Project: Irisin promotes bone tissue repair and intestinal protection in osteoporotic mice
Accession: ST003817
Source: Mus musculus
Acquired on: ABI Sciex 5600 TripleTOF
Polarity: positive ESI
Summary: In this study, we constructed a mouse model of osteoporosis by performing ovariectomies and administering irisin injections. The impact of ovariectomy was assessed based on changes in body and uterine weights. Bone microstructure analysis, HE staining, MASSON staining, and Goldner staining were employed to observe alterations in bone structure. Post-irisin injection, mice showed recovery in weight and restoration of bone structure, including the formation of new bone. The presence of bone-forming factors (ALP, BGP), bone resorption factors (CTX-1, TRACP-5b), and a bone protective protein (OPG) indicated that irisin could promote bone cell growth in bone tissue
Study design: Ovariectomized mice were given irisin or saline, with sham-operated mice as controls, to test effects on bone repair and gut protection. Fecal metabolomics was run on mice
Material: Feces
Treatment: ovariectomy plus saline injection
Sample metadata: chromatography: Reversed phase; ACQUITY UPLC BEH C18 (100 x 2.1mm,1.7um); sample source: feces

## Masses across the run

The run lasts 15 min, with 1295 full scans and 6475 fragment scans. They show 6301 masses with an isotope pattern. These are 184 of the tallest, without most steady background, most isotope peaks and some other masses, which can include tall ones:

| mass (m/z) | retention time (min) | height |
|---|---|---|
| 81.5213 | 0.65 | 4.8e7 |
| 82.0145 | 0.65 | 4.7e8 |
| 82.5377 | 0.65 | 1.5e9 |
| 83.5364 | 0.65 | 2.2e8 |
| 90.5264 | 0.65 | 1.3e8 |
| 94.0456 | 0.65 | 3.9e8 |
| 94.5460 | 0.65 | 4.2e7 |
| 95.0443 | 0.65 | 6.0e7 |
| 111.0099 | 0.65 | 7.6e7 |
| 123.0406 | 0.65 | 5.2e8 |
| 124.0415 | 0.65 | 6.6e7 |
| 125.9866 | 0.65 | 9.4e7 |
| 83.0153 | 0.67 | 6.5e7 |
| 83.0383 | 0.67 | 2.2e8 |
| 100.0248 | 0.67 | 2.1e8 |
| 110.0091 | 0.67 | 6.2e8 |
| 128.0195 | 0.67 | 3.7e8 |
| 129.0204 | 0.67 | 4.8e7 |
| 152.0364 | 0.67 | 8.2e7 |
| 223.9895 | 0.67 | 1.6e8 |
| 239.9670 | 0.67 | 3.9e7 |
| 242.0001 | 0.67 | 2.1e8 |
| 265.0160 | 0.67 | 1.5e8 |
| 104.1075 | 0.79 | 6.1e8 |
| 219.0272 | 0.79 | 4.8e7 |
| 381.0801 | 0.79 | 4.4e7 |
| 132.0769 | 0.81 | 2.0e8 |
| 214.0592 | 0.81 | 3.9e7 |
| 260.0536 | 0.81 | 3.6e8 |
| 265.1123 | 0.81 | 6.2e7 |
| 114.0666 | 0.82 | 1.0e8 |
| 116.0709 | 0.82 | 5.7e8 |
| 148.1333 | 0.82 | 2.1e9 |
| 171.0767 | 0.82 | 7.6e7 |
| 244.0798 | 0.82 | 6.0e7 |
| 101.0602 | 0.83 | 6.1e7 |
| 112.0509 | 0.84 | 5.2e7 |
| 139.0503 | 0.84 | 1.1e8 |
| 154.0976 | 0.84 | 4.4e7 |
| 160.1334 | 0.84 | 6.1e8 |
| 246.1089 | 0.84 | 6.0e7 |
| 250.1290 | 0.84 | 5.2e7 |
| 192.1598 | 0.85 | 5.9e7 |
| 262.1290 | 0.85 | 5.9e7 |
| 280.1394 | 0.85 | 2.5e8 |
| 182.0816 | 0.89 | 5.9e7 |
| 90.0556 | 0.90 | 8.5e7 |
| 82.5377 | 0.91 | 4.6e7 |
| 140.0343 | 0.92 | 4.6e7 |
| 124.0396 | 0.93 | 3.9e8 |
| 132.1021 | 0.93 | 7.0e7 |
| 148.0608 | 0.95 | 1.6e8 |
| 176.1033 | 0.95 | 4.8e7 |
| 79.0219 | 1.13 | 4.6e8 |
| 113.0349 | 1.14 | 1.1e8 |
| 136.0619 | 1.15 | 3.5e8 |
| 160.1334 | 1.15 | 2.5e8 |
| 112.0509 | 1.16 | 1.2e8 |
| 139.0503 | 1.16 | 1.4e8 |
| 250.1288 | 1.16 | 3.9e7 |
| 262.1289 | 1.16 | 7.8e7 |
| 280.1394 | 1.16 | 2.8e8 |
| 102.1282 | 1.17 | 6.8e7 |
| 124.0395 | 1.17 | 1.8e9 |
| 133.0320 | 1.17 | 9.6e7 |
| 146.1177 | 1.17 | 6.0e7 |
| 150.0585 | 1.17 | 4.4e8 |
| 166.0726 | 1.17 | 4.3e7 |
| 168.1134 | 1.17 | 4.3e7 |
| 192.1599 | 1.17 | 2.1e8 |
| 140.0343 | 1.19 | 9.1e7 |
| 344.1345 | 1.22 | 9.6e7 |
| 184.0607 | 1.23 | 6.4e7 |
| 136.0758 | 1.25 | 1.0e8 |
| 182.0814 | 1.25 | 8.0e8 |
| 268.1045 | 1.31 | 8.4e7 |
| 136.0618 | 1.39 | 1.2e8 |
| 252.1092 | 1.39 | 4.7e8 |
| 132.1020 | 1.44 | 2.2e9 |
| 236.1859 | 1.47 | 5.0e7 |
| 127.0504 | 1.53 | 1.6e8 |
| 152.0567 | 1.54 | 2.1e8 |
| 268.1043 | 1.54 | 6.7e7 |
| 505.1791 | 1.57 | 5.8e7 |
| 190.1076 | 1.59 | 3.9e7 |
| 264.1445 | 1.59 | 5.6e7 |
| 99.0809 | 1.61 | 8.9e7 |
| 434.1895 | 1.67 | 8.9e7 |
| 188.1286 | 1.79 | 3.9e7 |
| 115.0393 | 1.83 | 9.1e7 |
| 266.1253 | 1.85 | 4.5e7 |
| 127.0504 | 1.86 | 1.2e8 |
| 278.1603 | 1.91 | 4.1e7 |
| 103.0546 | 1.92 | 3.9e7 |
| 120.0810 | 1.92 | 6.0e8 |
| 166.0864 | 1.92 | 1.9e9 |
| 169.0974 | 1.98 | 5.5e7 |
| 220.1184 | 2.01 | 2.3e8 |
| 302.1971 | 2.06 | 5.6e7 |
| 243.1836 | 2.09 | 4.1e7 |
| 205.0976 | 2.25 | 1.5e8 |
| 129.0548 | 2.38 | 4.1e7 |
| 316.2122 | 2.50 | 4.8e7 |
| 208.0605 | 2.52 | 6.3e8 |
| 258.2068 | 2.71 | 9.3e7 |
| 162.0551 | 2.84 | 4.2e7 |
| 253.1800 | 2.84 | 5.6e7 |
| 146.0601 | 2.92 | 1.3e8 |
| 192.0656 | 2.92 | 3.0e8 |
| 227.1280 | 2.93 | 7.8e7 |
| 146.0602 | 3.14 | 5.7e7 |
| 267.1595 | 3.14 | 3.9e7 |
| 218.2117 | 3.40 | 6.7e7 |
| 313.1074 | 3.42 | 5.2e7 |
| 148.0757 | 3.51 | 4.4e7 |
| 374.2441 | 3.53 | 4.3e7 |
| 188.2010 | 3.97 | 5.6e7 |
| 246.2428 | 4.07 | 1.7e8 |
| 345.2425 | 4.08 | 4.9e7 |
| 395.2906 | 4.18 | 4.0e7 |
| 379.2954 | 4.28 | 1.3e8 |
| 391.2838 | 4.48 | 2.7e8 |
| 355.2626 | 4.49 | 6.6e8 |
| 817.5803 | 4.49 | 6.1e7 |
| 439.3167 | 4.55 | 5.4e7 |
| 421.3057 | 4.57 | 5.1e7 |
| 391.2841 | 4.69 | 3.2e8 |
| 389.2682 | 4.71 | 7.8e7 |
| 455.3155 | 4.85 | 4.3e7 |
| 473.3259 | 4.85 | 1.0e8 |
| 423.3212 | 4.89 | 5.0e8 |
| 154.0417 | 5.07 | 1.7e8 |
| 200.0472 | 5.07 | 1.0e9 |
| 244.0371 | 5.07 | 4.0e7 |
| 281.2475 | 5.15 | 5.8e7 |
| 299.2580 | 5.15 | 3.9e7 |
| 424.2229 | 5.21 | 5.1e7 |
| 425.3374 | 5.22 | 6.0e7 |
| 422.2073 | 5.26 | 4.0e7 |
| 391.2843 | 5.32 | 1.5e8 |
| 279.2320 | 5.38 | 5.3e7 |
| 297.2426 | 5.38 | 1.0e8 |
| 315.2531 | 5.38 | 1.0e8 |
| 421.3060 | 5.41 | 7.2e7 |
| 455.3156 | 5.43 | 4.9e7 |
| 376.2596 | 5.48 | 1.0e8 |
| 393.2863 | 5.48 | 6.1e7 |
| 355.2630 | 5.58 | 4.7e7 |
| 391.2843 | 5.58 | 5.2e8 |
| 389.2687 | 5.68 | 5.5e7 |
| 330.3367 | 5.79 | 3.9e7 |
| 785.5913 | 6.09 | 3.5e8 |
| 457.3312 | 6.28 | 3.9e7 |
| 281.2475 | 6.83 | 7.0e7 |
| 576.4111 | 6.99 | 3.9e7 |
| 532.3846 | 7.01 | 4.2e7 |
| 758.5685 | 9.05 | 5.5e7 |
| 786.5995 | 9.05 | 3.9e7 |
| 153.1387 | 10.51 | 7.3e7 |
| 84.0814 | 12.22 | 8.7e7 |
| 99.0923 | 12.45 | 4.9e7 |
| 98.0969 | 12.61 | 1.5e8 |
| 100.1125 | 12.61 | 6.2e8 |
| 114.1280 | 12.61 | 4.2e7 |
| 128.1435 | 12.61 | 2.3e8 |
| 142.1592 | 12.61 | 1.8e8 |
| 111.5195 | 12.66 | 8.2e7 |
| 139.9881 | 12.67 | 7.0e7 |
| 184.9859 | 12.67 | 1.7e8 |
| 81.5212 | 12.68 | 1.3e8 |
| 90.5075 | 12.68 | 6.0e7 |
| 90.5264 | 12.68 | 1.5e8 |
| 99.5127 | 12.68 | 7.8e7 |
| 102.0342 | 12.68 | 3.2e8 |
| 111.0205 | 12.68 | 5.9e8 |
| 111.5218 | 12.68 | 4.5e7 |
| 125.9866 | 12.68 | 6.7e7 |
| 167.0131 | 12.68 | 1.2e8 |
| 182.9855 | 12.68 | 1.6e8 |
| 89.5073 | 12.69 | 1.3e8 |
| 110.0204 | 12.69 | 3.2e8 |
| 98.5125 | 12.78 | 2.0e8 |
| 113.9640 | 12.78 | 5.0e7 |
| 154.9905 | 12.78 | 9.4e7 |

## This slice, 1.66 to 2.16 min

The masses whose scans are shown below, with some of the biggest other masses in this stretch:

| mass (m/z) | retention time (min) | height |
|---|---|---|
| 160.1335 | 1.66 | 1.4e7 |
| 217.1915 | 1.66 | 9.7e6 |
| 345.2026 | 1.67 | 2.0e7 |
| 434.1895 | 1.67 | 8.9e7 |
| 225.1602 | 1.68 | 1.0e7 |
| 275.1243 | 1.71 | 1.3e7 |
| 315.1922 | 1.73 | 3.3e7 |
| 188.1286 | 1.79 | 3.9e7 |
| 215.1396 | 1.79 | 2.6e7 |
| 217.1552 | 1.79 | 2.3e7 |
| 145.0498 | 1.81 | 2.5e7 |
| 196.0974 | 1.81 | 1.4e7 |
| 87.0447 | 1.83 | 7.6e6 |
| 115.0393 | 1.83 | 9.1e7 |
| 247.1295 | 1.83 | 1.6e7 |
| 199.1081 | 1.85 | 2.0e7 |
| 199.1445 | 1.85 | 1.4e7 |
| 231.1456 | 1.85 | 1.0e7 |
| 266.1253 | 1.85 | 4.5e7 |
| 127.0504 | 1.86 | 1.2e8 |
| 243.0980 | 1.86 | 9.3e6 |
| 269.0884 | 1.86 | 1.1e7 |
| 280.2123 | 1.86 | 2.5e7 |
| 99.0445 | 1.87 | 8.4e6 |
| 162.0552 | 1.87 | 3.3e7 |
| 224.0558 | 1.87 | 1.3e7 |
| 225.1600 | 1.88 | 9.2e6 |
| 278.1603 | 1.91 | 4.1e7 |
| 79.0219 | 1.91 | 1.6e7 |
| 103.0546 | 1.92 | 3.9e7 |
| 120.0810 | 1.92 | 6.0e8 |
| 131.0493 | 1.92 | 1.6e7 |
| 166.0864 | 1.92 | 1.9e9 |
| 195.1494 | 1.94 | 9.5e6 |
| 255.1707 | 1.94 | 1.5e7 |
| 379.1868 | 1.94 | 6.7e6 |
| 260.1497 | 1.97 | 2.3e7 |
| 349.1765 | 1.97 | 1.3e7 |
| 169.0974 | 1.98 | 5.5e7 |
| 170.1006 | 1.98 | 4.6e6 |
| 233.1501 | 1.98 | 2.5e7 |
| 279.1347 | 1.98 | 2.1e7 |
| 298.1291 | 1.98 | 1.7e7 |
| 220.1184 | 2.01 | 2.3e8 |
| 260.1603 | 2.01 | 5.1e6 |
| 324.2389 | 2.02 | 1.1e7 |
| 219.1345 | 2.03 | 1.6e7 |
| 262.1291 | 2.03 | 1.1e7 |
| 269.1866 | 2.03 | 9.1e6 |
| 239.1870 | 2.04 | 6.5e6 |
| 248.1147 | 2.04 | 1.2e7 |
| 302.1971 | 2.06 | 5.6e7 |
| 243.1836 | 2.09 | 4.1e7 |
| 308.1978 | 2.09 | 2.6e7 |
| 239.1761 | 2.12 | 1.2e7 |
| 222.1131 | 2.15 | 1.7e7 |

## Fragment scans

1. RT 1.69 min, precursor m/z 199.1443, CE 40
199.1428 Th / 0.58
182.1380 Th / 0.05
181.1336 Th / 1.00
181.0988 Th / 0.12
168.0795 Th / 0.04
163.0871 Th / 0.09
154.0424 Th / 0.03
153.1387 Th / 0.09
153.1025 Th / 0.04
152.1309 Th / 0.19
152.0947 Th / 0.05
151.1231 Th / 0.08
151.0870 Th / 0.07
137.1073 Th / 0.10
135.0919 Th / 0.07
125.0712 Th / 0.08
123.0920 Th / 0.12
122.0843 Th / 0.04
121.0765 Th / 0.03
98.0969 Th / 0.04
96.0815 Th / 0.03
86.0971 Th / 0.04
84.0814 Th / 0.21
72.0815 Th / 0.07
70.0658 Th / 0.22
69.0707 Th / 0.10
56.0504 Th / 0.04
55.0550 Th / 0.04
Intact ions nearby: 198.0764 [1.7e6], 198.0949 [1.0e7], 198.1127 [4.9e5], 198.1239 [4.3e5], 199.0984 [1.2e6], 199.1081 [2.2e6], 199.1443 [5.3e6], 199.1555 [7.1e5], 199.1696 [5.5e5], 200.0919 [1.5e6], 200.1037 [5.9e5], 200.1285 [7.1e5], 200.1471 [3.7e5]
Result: Losses from the precursor: H2O to 181.1336. Formula candidates: C10H19N2O2+, score 0.96. Under C10H19N2O2+: assigned ions: 181.1336 C10H17N2O+, 153.1387 C9H17N2+, 153.1025 C8H13N2O+, 151.1231 C9H15N2+, 151.0870 C8H11N2O+, 137.1073 C8H13N2+, 135.0919 C8H11N2+, 125.0712 C6H9N2O+, 123.0920 C7H11N2+, 84.0814 C5H10N+, 72.0815 C4H10N+, 70.0658 C4H8N+, 69.0707 C5H9+, 55.0550 C4H7+. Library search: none. The spectrum may be mixed.

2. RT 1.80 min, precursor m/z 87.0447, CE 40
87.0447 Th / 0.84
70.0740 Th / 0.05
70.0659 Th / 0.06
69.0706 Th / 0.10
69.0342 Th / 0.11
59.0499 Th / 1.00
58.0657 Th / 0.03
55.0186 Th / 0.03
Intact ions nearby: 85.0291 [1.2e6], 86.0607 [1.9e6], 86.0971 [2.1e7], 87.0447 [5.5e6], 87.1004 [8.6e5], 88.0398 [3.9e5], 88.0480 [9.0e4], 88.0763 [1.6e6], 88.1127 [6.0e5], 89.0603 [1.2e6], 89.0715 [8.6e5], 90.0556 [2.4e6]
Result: The ion is C4H7O2+. Estimated probability 0.91.
Peaks:
  59.0499 C3H7O+
  69.0342 C4H5O+
  87.0447 precursor
Candidates for C4H6O2 [M+H]+, with the chance of each:
  CC(=O)C(C)=O, p=0.14
  2-methoxycyclopropan-1-one, COC1CC1=O, p=0.07
  3,3-dimethyloxiran-2-one, CC1(C)OC1=O, p=0.07
  3-methoxyprop-1-yn-1-ol, COCC#CO, p=0.06
  2-ethoxyethynol, CCOC#CO, p=0.04
  none of these, p=0.62

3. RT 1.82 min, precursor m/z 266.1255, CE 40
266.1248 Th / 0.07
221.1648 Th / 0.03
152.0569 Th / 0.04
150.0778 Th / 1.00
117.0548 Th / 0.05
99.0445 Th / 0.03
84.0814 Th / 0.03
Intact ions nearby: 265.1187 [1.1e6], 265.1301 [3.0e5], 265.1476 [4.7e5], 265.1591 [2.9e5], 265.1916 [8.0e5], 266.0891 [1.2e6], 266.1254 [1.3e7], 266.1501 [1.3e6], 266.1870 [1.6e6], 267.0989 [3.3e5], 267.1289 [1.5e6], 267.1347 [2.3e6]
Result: C11H16N5O3+; most likely C11H15N5O3 as [M+H]+. No structure assigned. Estimated probability 0.96.
Peaks:
  117.0548 C5H9O3+
  150.0778 C6H8N5+
  152.0569 C5H6N5O+
  266.1248 precursor
Candidates for C11H15N5O3 [M+H]+, with the chance of each:
  N6-Methyl-deoxyadenosine, CNc1ncnc2c1ncn2C1CC(O)C(CO)O1, p=0.22
  none of these, p=0.78

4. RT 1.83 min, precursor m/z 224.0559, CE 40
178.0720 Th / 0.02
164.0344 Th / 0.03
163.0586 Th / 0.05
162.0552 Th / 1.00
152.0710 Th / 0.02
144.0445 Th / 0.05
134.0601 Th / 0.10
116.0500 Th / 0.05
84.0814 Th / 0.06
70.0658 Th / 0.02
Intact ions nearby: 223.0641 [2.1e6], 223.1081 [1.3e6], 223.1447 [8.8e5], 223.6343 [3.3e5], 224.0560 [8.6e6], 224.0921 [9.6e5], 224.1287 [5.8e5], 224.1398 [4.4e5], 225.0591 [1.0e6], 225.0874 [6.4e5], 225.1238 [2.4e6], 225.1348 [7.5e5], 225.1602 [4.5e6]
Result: C10H10NO5+; most likely C10H9NO5 as [M+H]+. No structure assigned. Estimated probability 0.91.
Peaks:
  116.0500 C8H6N+
  134.0601 C8H8NO+
  144.0445 C9H6NO+
  162.0552 C9H8NO2+
Candidates for C10H9NO5 [M+H]+, with the chance of each:
  2,3-dihydro-3,5-dihydroxy-2-oxo-3-indoleacetic acid, O=C(O)CC1(O)C(=O)Nc2ccc(O)cc21, p=0.40
  CC1(OC(=O)O)CC2=CC(=O)C(=O)C=C2N1, p=0.05
  4,6-dihydroxy-2-oxo-1,3-dihydroquinoline-4-carboxylic acid, O=C1CC(O)(C(=O)O)c2cc(O)ccc2N1, p=0.04
  none of these, p=0.51

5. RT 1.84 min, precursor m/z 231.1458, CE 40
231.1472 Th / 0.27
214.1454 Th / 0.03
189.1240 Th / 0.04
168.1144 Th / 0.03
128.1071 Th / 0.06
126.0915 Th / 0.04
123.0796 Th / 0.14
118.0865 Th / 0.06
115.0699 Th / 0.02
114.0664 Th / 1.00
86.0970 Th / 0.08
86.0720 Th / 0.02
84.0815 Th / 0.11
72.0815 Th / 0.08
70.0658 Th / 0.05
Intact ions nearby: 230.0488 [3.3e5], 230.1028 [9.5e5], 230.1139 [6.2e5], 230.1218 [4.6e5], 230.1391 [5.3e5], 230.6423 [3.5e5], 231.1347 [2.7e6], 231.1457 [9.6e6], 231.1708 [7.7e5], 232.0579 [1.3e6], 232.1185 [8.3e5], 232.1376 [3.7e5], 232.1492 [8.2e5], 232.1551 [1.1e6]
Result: C9H19N4O3+; most likely C9H18N4O3 as [M+H]+. No structure assigned. Estimated probability 0.96. Likely class: Carboxylic acids and derivatives.
Peaks:
  70.0658 C4H8N+
  72.0815 C4H10N+
  84.0815 C5H10N+
  86.0970 C5H12N+
  114.0664 C4H8N3O+
  118.0865 C5H12NO2+
  123.0796 C6H9N3+•
  126.0915 C7H12NO+
  128.1071 C7H14NO+
  231.1472 precursor

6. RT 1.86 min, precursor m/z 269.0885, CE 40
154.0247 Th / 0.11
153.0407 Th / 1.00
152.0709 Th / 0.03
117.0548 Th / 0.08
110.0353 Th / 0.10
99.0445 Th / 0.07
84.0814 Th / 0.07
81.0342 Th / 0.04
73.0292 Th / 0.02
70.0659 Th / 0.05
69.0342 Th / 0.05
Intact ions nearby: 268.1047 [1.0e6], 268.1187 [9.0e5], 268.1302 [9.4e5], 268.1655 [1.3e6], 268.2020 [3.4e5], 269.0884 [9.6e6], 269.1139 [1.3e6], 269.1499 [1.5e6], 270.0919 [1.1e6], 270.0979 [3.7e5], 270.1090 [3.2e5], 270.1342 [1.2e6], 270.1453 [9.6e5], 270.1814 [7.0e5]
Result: C10H13N4O5+; most likely C10H12N4O5 as [M+H]+. No structure assigned. Estimated probability 0.97. Likely class: Purine nucleosides.
Peaks:
  69.0342 C4H5O+
  70.0659 C4H8N+
  84.0814 C5H10N+
  99.0445 C5H7O2+
  110.0353 C4H4N3O+
  117.0548 C5H9O3+
  153.0407 C5H5N4O2+
  154.0247 C5H4N3O3+
Candidates for C10H12N4O5 [M+H]+, with the chance of each:
  O=c1[nH]c(=O)c2ncn(C3CC(O)C(CO)O3)c2[nH]1, p=0.06
  xanthosine, O=c1nc(O)c2c(ncn2C2CC(O)C(CO)O2)[nH]1, p=0.04
  none of these, p=0.90

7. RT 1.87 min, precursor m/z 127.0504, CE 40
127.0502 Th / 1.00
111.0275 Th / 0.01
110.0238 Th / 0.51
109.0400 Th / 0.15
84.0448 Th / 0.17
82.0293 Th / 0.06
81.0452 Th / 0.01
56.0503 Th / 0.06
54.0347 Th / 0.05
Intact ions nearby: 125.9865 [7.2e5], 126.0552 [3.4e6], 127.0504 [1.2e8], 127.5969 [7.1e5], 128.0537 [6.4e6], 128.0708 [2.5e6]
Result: C5H6N2O2, seen as [M+H]+. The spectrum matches Thymine, O=c1[nH]c(=O)[nH]cc1C (MSI level 2). Compound class: Diazines.
Peaks:
  54.0347 C3H4N+
  56.0503 C3H6N+
  81.0452 C4H5N2+
  82.0293 C4H4NO+
  84.0448 C4H6NO+
  109.0400 C5H5N2O+
  110.0238 C5H4NO2+
  127.0502 precursor

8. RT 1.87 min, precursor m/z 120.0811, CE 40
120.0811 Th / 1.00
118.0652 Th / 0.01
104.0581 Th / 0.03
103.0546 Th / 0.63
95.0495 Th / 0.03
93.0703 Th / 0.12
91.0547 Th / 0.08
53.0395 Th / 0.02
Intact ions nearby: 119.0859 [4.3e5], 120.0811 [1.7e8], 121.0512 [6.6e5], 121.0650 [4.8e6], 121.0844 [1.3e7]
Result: The ion is C8H10N+. Possibly formed in the source. Estimated probability 1.00.
Peaks:
  91.0547 C7H7+
  93.0703 C7H9+
  103.0546 C8H7+
  120.0811 precursor

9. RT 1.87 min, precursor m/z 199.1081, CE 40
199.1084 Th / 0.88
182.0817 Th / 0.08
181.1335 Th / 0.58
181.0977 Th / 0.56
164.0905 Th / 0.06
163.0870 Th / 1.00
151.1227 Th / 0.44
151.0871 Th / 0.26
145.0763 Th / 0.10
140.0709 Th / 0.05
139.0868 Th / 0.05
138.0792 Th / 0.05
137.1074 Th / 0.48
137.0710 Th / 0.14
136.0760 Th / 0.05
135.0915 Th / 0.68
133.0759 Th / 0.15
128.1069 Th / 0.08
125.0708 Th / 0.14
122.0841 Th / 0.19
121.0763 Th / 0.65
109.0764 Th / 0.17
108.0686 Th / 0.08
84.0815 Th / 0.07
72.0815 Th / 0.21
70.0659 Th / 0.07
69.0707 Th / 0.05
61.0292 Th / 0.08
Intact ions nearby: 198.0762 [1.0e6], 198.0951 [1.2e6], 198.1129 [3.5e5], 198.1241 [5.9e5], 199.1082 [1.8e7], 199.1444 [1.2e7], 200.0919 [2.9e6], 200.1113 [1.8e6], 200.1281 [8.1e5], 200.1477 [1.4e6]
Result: The ion is C9H15N2O3+. Estimated probability 0.93.
Peaks:
  61.0292 C2H5O2+
  69.0707 C5H9+
  70.0659 C4H8N+
  72.0815 C4H10N+
  84.0815 C5H10N+
  109.0764 C6H9N2+
  121.0763 C7H9N2+
  122.0841 C7H10N2+•
  125.0708 C6H9N2O+
  128.1069 C7H14NO+
  133.0759 C8H9N2+
  135.0915 C8H11N2+
  136.0760 C8H10NO+
  137.0710 C7H9N2O+
  137.1074 C8H13N2+
  139.0868 C7H11N2O+
  140.0709 C7H10NO2+
  145.0763 C9H9N2+
  151.0871 C8H11N2O+
  163.0870 C9H11N2O+
  181.0977 C9H13N2O2+
  182.0817 C9H12NO3+
  199.1084 precursor

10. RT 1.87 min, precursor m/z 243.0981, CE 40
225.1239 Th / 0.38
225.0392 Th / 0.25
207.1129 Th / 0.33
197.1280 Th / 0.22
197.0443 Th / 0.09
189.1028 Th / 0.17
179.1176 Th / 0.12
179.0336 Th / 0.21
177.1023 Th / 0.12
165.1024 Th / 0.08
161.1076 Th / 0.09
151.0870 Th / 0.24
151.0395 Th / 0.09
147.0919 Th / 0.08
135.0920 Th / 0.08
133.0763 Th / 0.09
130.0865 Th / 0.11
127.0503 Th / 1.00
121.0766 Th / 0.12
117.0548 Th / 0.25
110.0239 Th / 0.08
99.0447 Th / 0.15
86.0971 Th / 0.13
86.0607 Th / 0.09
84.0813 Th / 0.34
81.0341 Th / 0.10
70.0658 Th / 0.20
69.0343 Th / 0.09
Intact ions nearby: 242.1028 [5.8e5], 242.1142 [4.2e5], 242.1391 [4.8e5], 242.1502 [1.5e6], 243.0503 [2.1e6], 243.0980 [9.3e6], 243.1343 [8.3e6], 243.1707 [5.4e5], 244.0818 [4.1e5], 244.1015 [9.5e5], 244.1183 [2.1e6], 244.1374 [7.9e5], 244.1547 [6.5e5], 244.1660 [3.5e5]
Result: Tentatively Thymidine, Cc1cn(C2CC(O)C(CO)O2)c(=O)[nH]c1=O (C10H14N2O5, [M+H]+). Estimated probability 0.53. Likely class: Pyrimidine nucleosides. The spectrum may be mixed.
Peaks:
  69.0343 C4H5O+
  70.0658 C4H8N+
  81.0341 C5H5O+
  84.0813 C5H10N+
  86.0607 C4H8NO+
  86.0971 C5H12N+
  99.0447 C5H7O2+
  110.0239 C5H4NO2+
  117.0548 C5H9O3+
  121.0766 C7H9N2+
  127.0503 C5H7N2O2+
  130.0865 C6H12NO2+
  133.0763 C8H9N2+
  135.0920 C8H11N2+
  147.0919 C9H11N2+
  151.0395 C8H7O3+
  151.0870 C8H11N2O+
  165.1024 C9H13N2O+
  179.0336 C9H7O4+
  197.0443 C9H9O5+
Candidates for C10H14N2O5 [M+H]+, with the chance of each:
  Thymidine, Cc1cn(C2CC(O)C(CO)O2)c(=O)[nH]c1=O, p=0.53
  CC(=O)C1=NC(=O)N(C2CC(O)C(CO)O2)C1, p=0.09
  Cc1cn(C2OCC(O)C2CO)c(=O)nc1O, p=0.05
  Cc1cn(CC2COC(CO)O2)c(=O)[nH]c1=O, p=0.04
  none of these, p=0.29

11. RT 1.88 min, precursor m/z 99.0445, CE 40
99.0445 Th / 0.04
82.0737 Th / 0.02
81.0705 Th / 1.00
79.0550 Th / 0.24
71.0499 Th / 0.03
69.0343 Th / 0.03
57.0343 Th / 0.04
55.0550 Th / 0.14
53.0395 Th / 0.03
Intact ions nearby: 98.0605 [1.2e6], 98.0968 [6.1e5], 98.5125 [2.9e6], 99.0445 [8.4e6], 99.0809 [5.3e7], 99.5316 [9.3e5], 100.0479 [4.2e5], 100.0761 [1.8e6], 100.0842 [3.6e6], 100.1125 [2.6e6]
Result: C5H7O2+; most likely C5H6O2 as [M+H]+. No structure assigned. Some main peaks are unassigned, so the spectrum may be mixed. The spectrum may be mixed.

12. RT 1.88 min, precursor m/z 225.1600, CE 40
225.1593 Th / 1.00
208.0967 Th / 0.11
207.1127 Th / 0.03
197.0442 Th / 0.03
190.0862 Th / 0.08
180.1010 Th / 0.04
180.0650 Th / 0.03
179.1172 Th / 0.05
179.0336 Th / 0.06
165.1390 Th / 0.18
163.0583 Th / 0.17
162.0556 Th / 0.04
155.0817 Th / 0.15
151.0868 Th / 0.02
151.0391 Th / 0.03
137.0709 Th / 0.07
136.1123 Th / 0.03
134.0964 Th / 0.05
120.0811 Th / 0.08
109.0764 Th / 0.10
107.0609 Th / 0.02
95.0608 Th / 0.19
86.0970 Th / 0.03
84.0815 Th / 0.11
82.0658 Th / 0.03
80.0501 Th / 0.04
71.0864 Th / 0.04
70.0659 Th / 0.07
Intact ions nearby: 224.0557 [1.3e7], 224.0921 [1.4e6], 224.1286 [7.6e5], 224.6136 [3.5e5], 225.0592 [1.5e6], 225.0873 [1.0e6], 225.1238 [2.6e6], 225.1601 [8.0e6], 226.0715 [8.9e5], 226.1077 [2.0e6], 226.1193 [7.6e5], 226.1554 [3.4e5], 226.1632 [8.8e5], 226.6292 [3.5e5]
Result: Best ion formula, uncertain: C12H21N2O2+. This ion alone may not settle the call. Estimated probability 0.89.
Peaks:
  70.0659 C4H8N+
  71.0864 C5H11+
  80.0501 C5H6N+
  82.0658 C5H8N+
  84.0815 C5H10N+
  86.0970 C5H12N+
  95.0608 C5H7N2+
  107.0609 C6H7N2+
  109.0764 C6H9N2+
  120.0811 C8H10N+
  134.0964 C9H12N+
  136.1123 C9H14N+
  137.0709 C7H9N2O+
  151.0868 C8H11N2O+
  155.0817 C7H11N2O2+
  165.1390 C10H17N2+
  225.1593 precursor

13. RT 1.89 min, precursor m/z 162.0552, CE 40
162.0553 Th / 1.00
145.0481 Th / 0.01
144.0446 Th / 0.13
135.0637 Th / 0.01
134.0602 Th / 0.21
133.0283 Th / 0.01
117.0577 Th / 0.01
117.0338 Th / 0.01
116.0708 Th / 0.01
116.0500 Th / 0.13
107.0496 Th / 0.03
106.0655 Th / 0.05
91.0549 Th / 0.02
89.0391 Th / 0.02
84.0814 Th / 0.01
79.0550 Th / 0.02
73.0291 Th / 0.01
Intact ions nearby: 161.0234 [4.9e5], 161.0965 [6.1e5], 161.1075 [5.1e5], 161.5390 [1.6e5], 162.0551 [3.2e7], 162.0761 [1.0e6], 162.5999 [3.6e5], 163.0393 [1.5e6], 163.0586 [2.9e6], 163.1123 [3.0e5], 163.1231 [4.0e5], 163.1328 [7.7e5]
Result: The ion is C9H8NO2+. Estimated probability 1.00. Likely class: Quinolines and derivatives.
Peaks:
  73.0291 C3H5O2+
  79.0550 C6H7+
  89.0391 C7H5+
  91.0549 C7H7+
  106.0655 C7H8N+
  107.0496 C7H7O+
  116.0500 C8H6N+
  134.0602 C8H8NO+
  144.0446 C9H6NO+
  162.0553 precursor

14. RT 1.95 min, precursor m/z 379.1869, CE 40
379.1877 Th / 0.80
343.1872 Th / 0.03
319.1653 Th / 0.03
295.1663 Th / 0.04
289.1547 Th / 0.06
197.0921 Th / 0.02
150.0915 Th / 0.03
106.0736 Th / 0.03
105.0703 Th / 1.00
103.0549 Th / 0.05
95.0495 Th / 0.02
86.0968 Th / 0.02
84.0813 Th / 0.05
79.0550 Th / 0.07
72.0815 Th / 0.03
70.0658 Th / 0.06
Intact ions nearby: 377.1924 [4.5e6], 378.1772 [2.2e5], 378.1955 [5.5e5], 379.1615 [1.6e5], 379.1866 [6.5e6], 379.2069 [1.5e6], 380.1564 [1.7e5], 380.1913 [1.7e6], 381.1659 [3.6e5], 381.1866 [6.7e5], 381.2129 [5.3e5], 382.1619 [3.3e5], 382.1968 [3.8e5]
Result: Formula candidates: C19H27N2O6+, score 0.55. If right, neutral C19H26N2O6, [M+H]+. Under C19H27N2O6+: assigned product ions: 295.1663 C15H23N2O4+, 289.1547 C16H21N2O3+, 105.0703 C8H9+, 103.0549 C8H7+, 84.0813 C5H10N+, 79.0550 C6H7+, 70.0658 C4H8N+. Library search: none.

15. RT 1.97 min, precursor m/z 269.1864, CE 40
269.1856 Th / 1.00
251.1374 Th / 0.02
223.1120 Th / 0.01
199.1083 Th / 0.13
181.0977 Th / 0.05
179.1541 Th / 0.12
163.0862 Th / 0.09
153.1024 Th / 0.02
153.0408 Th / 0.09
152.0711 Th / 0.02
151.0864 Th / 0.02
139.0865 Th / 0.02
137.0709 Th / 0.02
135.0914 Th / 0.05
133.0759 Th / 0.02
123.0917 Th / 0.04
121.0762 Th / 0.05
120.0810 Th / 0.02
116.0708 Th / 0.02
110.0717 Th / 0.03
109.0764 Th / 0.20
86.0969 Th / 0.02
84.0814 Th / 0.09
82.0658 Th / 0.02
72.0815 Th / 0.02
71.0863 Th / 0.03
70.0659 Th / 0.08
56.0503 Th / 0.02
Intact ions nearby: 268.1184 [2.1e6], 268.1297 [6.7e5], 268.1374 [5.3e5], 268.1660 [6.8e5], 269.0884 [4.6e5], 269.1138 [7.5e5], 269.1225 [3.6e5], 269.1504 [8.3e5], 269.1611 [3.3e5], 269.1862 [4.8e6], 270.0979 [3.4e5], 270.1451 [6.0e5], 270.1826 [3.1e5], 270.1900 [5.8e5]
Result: Formula candidates: C14H25N2O3+, score 0.64. If right, neutral C14H24N2O3, [M+H]+. Under C14H25N2O3+: fragments: 199.1083 C9H15N2O3+, 181.0977 C9H13N2O2+, 179.1541 C11H19N2+, 153.1024 C8H13N2O+, 152.0711 C8H10NO2+, 151.0864 C8H11N2O+, 139.0865 C7H11N2O+, 137.0709 C7H9N2O+, 135.0914 C8H11N2+, 133.0759 C8H9N2+, 123.0917 C7H11N2+, 121.0762 C7H9N2+, 120.0810 C8H10N+, 116.0708 C5H10NO2+, 109.0764 C6H9N2+, 86.0969 C5H12N+, 84.0814 C5H10N+, 82.0658 C5H8N+, 72.0815 C4H10N+, 71.0863 C5H11+, 70.0659 C4H8N+, 56.0503 C3H6N+. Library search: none.

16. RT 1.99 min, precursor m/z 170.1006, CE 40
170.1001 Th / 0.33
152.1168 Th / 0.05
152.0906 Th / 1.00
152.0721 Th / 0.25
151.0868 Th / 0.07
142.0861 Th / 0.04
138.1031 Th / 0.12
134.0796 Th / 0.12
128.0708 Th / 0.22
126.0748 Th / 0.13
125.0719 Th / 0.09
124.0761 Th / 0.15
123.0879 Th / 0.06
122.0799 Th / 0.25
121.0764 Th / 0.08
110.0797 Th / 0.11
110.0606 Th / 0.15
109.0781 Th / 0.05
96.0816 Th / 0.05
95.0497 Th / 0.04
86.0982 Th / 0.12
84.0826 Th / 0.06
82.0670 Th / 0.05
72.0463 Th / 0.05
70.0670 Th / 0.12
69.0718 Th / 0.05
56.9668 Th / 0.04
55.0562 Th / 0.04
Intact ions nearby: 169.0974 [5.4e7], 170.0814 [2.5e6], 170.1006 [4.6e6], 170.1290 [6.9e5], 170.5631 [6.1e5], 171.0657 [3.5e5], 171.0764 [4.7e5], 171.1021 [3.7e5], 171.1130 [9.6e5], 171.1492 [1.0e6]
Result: The ion is C8H13N2O2+. What was isolated is the M+1 isotope of that ion. The spectrum may be mixed.

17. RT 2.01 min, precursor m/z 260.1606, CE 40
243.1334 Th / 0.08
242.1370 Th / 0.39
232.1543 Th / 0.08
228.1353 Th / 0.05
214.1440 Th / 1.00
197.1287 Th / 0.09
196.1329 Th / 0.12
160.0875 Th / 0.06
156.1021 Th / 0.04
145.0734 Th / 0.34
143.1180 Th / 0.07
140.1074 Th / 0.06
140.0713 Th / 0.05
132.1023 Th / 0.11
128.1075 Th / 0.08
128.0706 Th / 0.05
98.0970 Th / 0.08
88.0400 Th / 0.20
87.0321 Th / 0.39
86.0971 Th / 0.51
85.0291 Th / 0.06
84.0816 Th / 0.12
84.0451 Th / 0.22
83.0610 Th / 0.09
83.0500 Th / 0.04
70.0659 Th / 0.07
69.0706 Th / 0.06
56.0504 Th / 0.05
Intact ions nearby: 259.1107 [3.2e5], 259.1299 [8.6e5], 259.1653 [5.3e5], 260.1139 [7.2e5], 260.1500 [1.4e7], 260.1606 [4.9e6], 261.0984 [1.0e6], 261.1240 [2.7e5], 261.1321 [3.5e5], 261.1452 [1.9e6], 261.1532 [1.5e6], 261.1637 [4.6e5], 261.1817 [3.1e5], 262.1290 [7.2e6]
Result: C11H22N3O4+; most likely C11H21N3O4 as [M+H]+. No structure assigned. Estimated probability 0.74. Likely class: Carboxylic acids and derivatives. The spectrum may be mixed.
Peaks:
  56.0504 C3H6N+
  69.0706 C5H9+
  70.0659 C4H8N+
  83.0500 C5H7O+
  83.0610 C4H7N2+
  84.0451 C4H6NO+
  84.0816 C5H10N+
  85.0291 C4H5O2+
  86.0971 C5H12N+
  88.0400 C3H6NO2+
  98.0970 C6H12N+
  128.0706 C6H10NO2+
  128.1075 C7H14NO+
  132.1023 C6H14NO2+
  140.0713 C7H10NO2+
  140.1074 C8H14NO+
  143.1180 C7H15N2O+
  156.1021 C8H14NO2+
  160.0875 C9H10N3+
  197.1287 C10H17N2O2+
  228.1353 C10H18N3O3+

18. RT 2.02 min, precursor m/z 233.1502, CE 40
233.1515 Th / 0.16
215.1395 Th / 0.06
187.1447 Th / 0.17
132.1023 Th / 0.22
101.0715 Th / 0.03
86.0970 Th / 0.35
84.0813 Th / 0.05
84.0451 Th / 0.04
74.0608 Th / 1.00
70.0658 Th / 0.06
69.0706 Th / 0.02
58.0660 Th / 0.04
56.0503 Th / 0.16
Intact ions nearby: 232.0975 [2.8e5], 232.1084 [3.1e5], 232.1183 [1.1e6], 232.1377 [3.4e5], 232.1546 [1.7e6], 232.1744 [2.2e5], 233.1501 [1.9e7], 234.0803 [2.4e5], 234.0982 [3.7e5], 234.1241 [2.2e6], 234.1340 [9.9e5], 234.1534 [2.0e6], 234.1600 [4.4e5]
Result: C10H21N2O4+; most likely C10H20N2O4 as [M+H]+. No structure assigned. Estimated probability 0.99. Likely class: Carboxylic acids and derivatives.
Peaks:
  56.0503 C3H6N+
  70.0658 C4H8N+
  74.0608 C3H8NO+
  84.0451 C4H6NO+
  84.0813 C5H10N+
  86.0970 C5H12N+
  132.1023 C6H14NO2+
  187.1447 C9H19N2O2+
  215.1395 C10H19N2O3+
  233.1515 precursor

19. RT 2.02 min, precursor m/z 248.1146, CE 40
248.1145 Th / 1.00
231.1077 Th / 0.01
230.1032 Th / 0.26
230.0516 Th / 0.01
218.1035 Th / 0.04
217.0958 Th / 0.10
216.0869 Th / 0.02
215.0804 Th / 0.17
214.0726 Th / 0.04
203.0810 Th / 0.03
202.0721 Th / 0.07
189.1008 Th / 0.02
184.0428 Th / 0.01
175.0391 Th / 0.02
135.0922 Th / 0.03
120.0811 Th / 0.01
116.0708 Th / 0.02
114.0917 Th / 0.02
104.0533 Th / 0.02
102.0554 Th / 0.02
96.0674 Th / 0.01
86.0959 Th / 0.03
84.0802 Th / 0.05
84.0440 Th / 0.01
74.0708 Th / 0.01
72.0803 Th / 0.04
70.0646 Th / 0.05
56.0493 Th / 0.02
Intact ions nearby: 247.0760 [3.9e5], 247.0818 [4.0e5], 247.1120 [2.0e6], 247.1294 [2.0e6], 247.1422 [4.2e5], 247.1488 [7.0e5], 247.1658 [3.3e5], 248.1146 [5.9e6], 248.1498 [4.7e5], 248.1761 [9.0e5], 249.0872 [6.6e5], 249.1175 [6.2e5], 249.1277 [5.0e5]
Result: C11H14N5O2+; most likely C11H13N5O2 as [M+H]+. No structure assigned. Estimated probability 0.73.
Peaks:
  56.0493 C3H6N+
  70.0646 C4H8N+
  72.0803 C4H10N+
  84.0802 C5H10N+
  102.0554 C4H8NO2+
  116.0708 C5H10NO2+
  120.0811 C8H10N+
  135.0922 C8H11N2+
  214.0726 C10H8N5O+
  215.0804 C10H9N5O+•
  217.0958 C10H11N5O+•
  218.1035 C10H12N5O+
  248.1145 precursor
Candidates for C11H13N5O2 [M+H]+, with the chance of each:
  CC(CO)c1cn2c3nc[nH]c3c(=O)n(C)c2n1 (in silico), p=0.17
  none of these, p=0.83

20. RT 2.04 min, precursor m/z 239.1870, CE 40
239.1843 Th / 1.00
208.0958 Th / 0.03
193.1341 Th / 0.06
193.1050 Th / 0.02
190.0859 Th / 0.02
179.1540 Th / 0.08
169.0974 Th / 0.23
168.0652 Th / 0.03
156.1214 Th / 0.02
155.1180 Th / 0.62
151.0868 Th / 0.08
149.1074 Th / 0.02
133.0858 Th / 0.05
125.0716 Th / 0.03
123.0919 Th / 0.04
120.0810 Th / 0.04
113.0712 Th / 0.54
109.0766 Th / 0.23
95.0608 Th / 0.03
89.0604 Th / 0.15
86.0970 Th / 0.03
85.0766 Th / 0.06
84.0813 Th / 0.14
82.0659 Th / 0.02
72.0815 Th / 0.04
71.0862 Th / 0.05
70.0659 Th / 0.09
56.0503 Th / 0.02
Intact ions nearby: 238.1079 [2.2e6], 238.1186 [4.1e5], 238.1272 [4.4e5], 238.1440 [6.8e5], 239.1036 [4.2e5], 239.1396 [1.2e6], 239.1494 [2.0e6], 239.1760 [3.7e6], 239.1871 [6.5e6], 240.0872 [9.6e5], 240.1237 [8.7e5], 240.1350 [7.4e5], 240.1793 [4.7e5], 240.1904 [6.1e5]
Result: Low-mass fragments fit 123.0919 C7H11N2+, 120.0810 C8H10N+, 113.0712 C5H9N2O+, 109.0766 C6H9N2+, 86.0970 C5H12N+, 85.0766 C4H9N2+, 84.0813 C5H10N+, 72.0815 C4H10N+, 70.0659 C4H8N+. Often a marker: 84.0813 (lysine or pipecolate immonium); isomers are possible. Formula candidates: C12H23N4O+, score 0.40. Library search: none. The spectrum may be mixed.

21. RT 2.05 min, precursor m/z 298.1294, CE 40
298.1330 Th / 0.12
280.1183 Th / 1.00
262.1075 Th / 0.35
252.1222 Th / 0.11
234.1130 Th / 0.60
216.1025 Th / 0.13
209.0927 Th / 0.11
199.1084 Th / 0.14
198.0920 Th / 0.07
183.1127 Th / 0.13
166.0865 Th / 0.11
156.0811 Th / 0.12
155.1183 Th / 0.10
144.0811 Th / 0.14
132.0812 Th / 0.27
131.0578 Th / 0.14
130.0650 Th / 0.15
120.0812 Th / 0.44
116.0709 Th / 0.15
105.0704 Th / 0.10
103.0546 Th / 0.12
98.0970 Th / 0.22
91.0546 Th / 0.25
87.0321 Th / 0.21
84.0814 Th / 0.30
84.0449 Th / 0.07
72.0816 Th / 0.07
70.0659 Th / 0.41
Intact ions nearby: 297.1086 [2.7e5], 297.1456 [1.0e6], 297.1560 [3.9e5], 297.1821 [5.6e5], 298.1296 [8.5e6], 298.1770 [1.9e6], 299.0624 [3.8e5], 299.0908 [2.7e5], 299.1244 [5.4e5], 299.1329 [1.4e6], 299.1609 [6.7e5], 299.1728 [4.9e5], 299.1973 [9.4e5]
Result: C14H20NO6+; most likely C14H19NO6 as [M+H]+. No structure assigned. Estimated probability 0.90. Likely class: Carboxylic acids and derivatives. This scan alone may not settle the call.
Peaks:
  70.0659 C4H8N+
  72.0816 C4H10N+
  84.0449 C4H6NO+
  84.0814 C5H10N+
  91.0546 C7H7+
  98.0970 C6H12N+
  103.0546 C8H7+
  105.0704 C8H9+
  116.0709 C5H10NO2+
  120.0812 C8H10N+
  130.0650 C9H8N+
  132.0812 C9H10N+
  144.0811 C10H10N+
  156.0811 C11H10N+
  166.0865 C9H12NO2+
  198.0920 C13H12NO+
  216.1025 C13H14NO2+
  234.1130 C13H16NO3+
  262.1075 C14H16NO4+
  280.1183 C14H18NO5+
  298.1330 precursor
Candidates for C14H19NO6 [M+H]+, with the chance of each:
  O=C(O)C(Cc1ccccc1)NCC1(O)OCC(O)C1O, p=0.22
  O=C(O)C(Cc1ccccc1)NCC(=O)C(O)C(O)CO, p=0.17
  none of these, p=0.61

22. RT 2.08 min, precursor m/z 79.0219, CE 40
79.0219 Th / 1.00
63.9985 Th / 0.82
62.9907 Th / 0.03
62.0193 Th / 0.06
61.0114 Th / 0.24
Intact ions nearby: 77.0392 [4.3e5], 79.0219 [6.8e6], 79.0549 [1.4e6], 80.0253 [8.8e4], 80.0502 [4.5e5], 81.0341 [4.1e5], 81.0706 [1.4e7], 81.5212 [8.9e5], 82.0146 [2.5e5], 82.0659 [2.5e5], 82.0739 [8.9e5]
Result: Best ion formula, uncertain: C2H7OS+. Estimated probability 0.90.
Peaks:
  61.0114 C2H5S+
  79.0219 precursor
Candidates for C2H6OS [M+H]+, with the chance of each:
  Dimethyl sulfoxide, C[S+](C)[O-], p=0.27
  2-Mercaptoethanol, OCCS, p=0.04
  none of these, p=0.69

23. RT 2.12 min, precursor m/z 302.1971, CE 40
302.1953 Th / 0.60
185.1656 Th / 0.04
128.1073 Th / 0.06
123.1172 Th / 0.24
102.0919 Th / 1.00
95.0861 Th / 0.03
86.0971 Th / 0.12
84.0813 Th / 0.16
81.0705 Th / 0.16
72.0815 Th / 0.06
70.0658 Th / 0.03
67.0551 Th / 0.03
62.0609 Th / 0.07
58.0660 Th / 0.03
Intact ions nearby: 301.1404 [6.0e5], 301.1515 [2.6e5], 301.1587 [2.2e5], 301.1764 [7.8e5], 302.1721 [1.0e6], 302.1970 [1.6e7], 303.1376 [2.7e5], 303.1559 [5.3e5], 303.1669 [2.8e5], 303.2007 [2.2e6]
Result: Formula candidates: C15H28NO5+, score 0.72. If right, neutral C15H27NO5, [M+H]+. Under C15H28NO5+: fragments: 128.1073 C7H14NO+, 123.1172 C9H15+, 102.0919 C5H12NO+, 86.0971 C5H12N+, 84.0813 C5H10N+, 81.0705 C6H9+, 72.0815 C4H10N+, 62.0609 C2H8NO+. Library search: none.

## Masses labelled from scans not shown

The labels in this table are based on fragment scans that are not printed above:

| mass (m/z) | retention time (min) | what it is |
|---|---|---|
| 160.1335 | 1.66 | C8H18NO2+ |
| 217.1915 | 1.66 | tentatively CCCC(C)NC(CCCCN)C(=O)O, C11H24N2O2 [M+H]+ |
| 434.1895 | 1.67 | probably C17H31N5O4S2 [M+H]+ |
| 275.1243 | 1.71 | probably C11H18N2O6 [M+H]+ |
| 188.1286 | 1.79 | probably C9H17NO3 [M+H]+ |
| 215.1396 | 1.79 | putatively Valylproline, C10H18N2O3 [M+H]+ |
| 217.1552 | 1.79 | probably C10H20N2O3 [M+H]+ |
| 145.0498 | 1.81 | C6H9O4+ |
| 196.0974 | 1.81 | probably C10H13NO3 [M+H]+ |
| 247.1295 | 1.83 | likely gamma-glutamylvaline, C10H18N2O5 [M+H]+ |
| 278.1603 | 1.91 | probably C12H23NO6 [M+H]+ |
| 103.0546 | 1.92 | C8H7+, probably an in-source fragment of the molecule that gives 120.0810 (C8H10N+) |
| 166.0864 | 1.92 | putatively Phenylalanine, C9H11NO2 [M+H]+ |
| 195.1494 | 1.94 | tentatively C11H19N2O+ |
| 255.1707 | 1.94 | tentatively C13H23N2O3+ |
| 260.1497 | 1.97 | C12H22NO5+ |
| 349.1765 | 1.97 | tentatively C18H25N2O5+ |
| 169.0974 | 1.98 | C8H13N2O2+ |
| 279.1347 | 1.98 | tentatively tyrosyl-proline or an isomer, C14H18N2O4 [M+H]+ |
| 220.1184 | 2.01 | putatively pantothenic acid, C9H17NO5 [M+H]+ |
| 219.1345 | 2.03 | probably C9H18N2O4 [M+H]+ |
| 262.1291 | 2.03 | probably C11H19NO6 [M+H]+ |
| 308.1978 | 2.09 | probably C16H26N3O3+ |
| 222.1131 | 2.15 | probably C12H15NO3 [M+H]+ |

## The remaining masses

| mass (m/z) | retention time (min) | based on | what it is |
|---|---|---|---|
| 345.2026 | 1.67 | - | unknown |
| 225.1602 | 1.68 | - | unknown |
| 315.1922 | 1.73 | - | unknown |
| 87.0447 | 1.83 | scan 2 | C4H7O2+ |
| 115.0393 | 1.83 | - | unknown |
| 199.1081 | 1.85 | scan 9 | C9H15N2O3+ |
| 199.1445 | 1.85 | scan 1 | unknown |
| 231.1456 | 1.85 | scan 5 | probably C9H18N4O3 [M+H]+ |
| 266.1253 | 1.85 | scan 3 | probably C11H15N5O3 [M+H]+ |
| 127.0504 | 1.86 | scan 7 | putatively Thymine, C5H6N2O2 [M+H]+ |
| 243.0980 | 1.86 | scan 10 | tentatively Thymidine, C10H14N2O5 [M+H]+ (the spectrum may be mixed) |
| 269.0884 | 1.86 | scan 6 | probably C10H12N4O5 [M+H]+ |
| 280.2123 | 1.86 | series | probably an ethoxylated polymer, one of a series with steps of C2H4O |
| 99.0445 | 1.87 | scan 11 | probably C5H6O2 [M+H]+ (the spectrum may be mixed) |
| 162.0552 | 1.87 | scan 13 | C9H8NO2+ |
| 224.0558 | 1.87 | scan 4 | probably C10H9NO5 [M+H]+ |
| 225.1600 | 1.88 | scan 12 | tentatively C12H21N2O2+ |
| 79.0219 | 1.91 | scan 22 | tentatively C2H7OS+ |
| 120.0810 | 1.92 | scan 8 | C8H10N+ |
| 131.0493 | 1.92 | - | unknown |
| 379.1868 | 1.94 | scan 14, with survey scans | probably an isotope peak of 377.1926 |
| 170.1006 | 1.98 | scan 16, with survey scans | probably an isotope peak of 169.0974 |
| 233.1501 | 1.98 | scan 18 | probably C10H20N2O4 [M+H]+ |
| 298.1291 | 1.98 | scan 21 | probably C14H19NO6 [M+H]+ |
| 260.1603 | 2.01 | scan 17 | probably C11H21N3O4 [M+H]+ (the spectrum may be mixed) |
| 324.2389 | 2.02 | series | probably an ethoxylated polymer, one of a series with steps of C2H4O |
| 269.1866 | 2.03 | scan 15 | unknown |
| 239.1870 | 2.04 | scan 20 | unknown |
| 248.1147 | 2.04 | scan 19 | probably C11H13N5O2 [M+H]+ |
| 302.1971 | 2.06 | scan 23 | unknown |
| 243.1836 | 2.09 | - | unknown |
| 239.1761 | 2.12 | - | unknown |